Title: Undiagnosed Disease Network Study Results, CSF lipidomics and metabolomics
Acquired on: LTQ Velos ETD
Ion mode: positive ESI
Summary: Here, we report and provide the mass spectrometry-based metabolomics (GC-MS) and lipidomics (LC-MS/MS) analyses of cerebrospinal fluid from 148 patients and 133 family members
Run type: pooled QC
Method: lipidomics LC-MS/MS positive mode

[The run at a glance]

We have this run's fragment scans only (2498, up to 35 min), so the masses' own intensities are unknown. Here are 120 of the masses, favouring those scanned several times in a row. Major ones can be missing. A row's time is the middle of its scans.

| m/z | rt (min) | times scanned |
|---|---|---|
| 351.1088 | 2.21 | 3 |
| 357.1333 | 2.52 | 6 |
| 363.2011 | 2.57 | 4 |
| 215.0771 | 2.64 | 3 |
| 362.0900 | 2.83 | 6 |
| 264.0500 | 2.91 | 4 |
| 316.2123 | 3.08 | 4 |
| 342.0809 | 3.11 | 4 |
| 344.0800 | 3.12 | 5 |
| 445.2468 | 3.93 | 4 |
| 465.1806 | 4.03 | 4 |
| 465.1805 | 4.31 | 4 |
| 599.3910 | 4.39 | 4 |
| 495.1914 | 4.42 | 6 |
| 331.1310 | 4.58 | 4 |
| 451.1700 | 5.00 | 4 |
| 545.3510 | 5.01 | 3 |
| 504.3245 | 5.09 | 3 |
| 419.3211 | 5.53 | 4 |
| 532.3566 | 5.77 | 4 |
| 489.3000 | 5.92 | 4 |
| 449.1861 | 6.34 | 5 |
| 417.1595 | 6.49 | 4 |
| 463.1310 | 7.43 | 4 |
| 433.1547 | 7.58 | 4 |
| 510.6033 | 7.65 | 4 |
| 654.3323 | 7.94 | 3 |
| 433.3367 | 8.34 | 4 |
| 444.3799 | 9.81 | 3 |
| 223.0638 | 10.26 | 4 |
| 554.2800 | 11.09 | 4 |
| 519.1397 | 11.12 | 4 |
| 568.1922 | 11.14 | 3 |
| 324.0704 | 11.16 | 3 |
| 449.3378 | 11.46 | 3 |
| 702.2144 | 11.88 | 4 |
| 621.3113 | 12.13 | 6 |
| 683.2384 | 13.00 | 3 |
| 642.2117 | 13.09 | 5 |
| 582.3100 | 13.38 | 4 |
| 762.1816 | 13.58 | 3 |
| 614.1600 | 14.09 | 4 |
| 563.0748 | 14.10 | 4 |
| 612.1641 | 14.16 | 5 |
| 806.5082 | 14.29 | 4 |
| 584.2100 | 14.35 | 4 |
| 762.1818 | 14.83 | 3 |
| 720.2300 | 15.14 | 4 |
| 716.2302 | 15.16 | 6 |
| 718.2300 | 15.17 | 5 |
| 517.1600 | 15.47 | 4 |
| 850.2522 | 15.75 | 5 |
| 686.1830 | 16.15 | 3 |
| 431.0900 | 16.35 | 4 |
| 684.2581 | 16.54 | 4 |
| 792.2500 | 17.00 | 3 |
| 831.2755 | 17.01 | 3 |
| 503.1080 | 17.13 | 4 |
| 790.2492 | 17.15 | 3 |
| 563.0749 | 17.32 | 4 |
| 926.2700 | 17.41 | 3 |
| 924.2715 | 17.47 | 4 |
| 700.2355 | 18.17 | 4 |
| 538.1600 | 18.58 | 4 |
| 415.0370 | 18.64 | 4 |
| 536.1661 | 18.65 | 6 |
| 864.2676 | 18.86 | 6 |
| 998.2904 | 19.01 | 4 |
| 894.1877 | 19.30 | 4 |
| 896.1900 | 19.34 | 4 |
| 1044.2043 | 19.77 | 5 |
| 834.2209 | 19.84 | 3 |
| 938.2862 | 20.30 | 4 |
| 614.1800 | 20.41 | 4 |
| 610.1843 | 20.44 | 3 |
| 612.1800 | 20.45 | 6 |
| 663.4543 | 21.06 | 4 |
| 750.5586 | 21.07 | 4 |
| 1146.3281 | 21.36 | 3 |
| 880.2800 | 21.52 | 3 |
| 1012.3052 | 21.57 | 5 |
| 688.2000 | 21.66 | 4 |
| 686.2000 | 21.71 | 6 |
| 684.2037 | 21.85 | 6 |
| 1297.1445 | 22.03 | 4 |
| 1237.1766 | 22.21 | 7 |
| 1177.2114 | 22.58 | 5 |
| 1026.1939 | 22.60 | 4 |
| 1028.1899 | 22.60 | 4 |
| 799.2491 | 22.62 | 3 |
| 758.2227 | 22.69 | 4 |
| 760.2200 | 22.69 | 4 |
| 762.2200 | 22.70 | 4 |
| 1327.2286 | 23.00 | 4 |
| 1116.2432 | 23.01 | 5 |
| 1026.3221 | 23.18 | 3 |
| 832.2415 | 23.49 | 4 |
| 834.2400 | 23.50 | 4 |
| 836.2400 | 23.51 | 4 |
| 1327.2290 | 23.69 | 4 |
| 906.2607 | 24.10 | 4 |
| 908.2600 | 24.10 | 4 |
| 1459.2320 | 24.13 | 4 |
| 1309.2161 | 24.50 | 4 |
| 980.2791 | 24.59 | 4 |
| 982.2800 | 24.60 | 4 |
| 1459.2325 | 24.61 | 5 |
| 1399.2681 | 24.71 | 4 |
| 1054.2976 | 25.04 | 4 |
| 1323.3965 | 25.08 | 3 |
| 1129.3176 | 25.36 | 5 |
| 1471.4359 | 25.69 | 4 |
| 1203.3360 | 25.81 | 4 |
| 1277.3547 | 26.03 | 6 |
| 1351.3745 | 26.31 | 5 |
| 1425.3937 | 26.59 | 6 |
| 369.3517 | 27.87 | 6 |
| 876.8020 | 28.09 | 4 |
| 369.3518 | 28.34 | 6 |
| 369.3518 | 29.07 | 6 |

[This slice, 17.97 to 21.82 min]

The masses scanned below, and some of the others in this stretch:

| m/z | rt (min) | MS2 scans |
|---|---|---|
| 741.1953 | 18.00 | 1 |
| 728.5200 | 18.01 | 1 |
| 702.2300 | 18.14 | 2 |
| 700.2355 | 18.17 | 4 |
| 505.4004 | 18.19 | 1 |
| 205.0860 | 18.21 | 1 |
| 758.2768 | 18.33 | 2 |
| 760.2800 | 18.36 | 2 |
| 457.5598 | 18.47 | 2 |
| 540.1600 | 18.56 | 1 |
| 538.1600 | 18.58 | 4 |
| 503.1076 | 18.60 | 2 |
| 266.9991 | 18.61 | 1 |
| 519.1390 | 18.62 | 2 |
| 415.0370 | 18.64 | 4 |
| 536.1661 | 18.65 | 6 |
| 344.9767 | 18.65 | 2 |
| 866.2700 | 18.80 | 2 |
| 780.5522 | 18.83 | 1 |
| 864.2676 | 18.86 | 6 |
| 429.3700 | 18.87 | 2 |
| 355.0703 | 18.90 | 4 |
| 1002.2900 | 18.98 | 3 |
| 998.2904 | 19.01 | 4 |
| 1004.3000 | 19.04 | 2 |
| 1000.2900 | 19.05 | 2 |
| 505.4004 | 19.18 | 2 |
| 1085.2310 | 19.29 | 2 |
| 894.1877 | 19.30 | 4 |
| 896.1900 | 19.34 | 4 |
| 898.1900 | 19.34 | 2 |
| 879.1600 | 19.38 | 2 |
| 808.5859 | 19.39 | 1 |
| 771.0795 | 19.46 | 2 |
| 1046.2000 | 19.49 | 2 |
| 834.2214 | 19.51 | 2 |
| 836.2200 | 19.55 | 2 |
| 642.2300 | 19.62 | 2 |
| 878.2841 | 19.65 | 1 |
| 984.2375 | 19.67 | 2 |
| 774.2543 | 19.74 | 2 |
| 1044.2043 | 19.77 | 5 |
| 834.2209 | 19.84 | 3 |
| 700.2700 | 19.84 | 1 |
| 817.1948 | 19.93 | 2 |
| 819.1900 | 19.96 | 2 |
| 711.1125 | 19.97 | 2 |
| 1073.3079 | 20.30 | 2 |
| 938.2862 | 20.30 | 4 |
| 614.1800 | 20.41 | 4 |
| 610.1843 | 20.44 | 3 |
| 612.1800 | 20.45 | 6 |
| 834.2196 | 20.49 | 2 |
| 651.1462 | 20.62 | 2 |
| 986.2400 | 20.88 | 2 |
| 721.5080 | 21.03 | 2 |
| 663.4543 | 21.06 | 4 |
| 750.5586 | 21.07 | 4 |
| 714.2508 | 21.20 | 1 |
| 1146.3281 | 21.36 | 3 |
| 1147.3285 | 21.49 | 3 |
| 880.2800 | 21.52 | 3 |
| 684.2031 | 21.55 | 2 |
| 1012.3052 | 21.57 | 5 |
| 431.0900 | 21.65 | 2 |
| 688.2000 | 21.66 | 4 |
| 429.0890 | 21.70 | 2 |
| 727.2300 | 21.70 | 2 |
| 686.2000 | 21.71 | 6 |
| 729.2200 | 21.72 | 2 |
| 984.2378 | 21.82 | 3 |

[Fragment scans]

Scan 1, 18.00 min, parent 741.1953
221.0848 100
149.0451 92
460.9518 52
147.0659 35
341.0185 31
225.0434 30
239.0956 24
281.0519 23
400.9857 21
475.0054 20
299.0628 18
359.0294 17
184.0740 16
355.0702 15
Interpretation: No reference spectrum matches. No formula scored well. Low-mass fragments fit 149.0451 C5H9O5+, 147.0659 C6H11O4+.

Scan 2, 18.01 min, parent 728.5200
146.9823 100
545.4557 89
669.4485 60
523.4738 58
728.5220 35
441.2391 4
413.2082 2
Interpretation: C38H76NNaO8P+; most likely C38H76NO8P as [M+Na]+. No structure assigned. Likely class: Glycerophospholipids.
Fragment ions:
- 728.5220: C38H76NNaO8P+ (precursor)
- 669.4485: C35H67NaO8P+ (C3H9N lost)
- 523.4738: C33H63O4+
- 441.2391: C21H39NaO6P+
- 146.9823: C2H5NaO4P+

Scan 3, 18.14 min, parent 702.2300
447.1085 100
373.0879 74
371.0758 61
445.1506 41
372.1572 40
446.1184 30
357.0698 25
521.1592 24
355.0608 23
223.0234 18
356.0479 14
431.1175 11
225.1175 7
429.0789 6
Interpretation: Likely siloxane background ion. This scan alone may not settle the call.

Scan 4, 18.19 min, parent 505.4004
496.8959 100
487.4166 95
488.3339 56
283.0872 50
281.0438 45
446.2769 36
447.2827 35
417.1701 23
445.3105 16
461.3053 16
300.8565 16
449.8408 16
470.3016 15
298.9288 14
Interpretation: Tentative composition C30H53N2O4+. This scan alone may not settle the call. Much of the strong signal is not assigned to this ion.

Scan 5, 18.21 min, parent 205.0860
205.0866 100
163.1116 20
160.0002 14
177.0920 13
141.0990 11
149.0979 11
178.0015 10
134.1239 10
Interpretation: Tentative composition C12H13O3+. This scan alone may not settle the call.

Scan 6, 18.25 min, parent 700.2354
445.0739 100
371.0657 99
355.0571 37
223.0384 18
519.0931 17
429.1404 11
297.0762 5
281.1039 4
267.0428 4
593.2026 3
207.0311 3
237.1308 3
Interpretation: Likely siloxane background ion. This scan alone may not settle the call.

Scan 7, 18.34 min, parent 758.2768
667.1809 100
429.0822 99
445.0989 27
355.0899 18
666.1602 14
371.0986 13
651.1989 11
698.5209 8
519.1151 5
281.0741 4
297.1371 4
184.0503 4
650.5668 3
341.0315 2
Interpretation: Likely siloxane background ion. This scan alone may not settle the call.

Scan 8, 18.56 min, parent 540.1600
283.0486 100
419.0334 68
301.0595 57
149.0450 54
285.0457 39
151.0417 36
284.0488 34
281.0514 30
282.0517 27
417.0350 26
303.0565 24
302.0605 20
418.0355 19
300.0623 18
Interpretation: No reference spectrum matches. No formula scored well. Low-mass fragments fit 149.0450 C5H9O5+.

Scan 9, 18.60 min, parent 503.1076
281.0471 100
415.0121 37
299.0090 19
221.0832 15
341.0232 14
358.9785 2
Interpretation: Likely siloxane background ion. This scan alone may not settle the call.

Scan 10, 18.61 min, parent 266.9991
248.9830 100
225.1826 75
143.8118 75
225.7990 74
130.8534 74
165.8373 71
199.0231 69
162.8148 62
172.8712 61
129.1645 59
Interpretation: Likely inorganic or metal-containing ion.

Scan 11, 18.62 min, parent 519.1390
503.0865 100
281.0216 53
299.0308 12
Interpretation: Likely siloxane background ion. This scan alone may not settle the call.

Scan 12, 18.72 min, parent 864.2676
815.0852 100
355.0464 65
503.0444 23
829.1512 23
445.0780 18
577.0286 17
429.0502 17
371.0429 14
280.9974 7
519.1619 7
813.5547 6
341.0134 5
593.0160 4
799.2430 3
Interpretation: Likely siloxane background ion. This scan alone may not settle the call.

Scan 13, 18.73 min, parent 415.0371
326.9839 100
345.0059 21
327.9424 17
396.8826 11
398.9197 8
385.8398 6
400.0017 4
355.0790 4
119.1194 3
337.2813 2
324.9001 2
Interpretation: Likely inorganic or metal-containing ion. This scan alone may not settle the call.

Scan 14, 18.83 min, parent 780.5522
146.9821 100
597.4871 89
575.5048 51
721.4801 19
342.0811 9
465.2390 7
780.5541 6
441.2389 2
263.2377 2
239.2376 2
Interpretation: C42H80NNaO8P+; most likely C42H80NO8P as [M+Na]+. No structure assigned. Likely class: Glycerophospholipids.
Fragment ions:
- 780.5541: C42H80NNaO8P+ (precursor)
- 721.4801: C39H71NaO8P+ (C3H9N lost)
- 575.5048: C37H67O4+
- 465.2390: C23H39NaO6P+
- 146.9821: C2H5NaO4P+

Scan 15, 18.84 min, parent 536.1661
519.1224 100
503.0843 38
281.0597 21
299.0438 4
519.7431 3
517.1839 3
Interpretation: Likely siloxane background ion. This scan alone may not settle the call.

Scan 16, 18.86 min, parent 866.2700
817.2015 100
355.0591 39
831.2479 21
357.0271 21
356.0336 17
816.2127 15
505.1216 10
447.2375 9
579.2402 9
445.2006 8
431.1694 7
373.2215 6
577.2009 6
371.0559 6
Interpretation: Likely siloxane background ion. This scan alone may not settle the call.

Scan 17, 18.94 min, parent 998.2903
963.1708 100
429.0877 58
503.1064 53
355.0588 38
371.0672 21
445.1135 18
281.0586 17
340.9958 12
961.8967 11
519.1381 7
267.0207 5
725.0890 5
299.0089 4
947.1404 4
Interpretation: Likely siloxane background ion. This scan alone may not settle the call.

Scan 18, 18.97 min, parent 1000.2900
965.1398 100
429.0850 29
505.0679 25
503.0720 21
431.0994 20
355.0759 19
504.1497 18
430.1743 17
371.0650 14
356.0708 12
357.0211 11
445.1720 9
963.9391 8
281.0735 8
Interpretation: Likely siloxane background ion. This scan alone may not settle the call.

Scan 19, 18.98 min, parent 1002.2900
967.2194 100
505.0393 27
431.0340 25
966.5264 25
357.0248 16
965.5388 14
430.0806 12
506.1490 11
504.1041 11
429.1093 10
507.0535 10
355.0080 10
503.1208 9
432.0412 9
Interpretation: Likely siloxane background ion. This scan alone may not settle the call.

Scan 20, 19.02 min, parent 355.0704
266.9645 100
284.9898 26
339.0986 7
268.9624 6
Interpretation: Likely siloxane background ion. This scan alone may not settle the call.

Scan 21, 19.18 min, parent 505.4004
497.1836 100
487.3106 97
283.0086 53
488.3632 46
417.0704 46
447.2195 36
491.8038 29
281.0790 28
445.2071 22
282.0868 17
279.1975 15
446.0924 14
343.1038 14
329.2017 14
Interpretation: Tentative composition C30H53N2O4+. This scan alone may not settle the call.

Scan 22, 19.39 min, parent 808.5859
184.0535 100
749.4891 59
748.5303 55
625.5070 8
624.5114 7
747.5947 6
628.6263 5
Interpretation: Tentatively the lipid PC 38:5 (C46H82NO8P, [M+H]+). This scan alone may not settle the call.
Fragment ions:
- 748.5303: C43H75NO7P+ (C3H8O lost)
- 624.5114: C37H71NO4P+ (C9H12O4 lost)

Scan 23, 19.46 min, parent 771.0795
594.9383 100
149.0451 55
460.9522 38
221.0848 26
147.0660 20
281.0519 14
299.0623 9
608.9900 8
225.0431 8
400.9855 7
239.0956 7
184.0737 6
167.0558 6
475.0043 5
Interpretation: Likely siloxane background ion.

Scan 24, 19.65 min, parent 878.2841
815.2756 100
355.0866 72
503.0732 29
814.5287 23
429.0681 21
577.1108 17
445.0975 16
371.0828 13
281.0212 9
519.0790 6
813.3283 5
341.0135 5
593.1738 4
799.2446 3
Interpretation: Likely siloxane background ion. This scan alone may not settle the call.

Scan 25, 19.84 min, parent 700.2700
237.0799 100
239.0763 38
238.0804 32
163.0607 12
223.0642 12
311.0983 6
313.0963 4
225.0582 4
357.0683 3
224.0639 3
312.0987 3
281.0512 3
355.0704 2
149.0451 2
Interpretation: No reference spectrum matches. Ranked ion formulas (unconfirmed): C38H42N3O8S+ 0.12. Low-mass fragments fit 163.0607 C6H11O5+.

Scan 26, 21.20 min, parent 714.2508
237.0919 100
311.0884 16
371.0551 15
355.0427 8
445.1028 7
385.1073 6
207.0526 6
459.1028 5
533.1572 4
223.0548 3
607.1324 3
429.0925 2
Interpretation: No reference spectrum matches. Ranked ion formulas (unconfirmed): C34H40N3O14+ 0.16.

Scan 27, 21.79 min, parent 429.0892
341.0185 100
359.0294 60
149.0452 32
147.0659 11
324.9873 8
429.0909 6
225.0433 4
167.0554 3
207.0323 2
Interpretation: Likely siloxane background ion.

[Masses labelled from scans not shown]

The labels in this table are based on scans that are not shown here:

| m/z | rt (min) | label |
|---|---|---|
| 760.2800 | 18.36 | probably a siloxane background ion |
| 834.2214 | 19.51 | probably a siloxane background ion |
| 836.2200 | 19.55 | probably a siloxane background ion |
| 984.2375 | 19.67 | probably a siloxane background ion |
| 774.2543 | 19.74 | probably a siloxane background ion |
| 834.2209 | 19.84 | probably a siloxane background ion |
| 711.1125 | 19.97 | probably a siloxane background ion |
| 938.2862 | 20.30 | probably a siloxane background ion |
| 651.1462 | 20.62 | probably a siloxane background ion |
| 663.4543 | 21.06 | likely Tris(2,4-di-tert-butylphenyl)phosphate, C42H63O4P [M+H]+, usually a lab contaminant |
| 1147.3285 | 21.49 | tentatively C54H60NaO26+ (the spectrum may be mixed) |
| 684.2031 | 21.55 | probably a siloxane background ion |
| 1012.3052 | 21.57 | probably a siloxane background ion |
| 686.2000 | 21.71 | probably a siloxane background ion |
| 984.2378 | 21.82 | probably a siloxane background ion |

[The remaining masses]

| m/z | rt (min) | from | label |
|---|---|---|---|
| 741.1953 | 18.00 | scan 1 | no label |
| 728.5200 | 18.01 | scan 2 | probably C38H76NO8P [M+Na]+ |
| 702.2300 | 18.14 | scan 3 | probably a siloxane background ion |
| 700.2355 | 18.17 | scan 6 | probably a siloxane background ion |
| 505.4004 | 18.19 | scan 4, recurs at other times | tentatively C30H53N2O4+ (the spectrum may be mixed) (perhaps background, or a peak's tail) |
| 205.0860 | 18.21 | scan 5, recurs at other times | tentatively C12H13O3+ (perhaps background, or a peak's tail) |
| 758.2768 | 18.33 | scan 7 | probably a siloxane background ion |
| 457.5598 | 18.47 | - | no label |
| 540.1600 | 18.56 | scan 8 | no label |
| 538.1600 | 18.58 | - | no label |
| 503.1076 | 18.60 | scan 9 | probably a siloxane background ion |
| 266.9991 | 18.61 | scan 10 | probably an inorganic or metal-containing ion |
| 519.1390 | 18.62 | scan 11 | probably a siloxane background ion |
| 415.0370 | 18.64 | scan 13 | probably an inorganic or metal-containing ion |
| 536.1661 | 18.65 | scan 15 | probably a siloxane background ion |
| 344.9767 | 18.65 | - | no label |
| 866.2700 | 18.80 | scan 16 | probably a siloxane background ion |
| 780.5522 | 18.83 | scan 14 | probably C42H80NO8P [M+Na]+ |
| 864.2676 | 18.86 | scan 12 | probably a siloxane background ion |
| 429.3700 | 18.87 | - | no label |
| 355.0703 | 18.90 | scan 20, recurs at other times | probably a siloxane background ion (perhaps background, or a peak's tail) |
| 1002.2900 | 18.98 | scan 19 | probably a siloxane background ion |
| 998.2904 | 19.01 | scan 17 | probably a siloxane background ion |
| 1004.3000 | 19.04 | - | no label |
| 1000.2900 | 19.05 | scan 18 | probably a siloxane background ion |
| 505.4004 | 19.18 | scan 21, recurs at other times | tentatively C30H53N2O4+ (perhaps background, or a peak's tail) |
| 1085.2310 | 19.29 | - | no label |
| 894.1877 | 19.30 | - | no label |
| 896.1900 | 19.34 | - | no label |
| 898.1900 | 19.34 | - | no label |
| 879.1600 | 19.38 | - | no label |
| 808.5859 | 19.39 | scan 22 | tentatively PC 38:5, C46H82NO8P [M+H]+ |
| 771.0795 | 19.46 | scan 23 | probably a siloxane background ion |
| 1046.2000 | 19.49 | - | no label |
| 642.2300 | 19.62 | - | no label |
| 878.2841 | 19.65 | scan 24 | probably a siloxane background ion |
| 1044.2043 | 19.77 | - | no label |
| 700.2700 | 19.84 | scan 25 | no label |
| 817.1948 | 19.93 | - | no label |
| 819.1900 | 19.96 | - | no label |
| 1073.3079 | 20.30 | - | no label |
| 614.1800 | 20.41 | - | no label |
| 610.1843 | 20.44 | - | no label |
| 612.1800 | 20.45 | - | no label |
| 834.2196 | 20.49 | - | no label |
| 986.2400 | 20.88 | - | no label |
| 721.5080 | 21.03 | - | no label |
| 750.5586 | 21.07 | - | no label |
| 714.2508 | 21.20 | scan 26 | no label |
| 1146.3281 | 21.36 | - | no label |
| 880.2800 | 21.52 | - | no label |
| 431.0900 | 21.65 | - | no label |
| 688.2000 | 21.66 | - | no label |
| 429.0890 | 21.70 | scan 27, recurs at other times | probably a siloxane background ion (perhaps background, or a peak's tail) |
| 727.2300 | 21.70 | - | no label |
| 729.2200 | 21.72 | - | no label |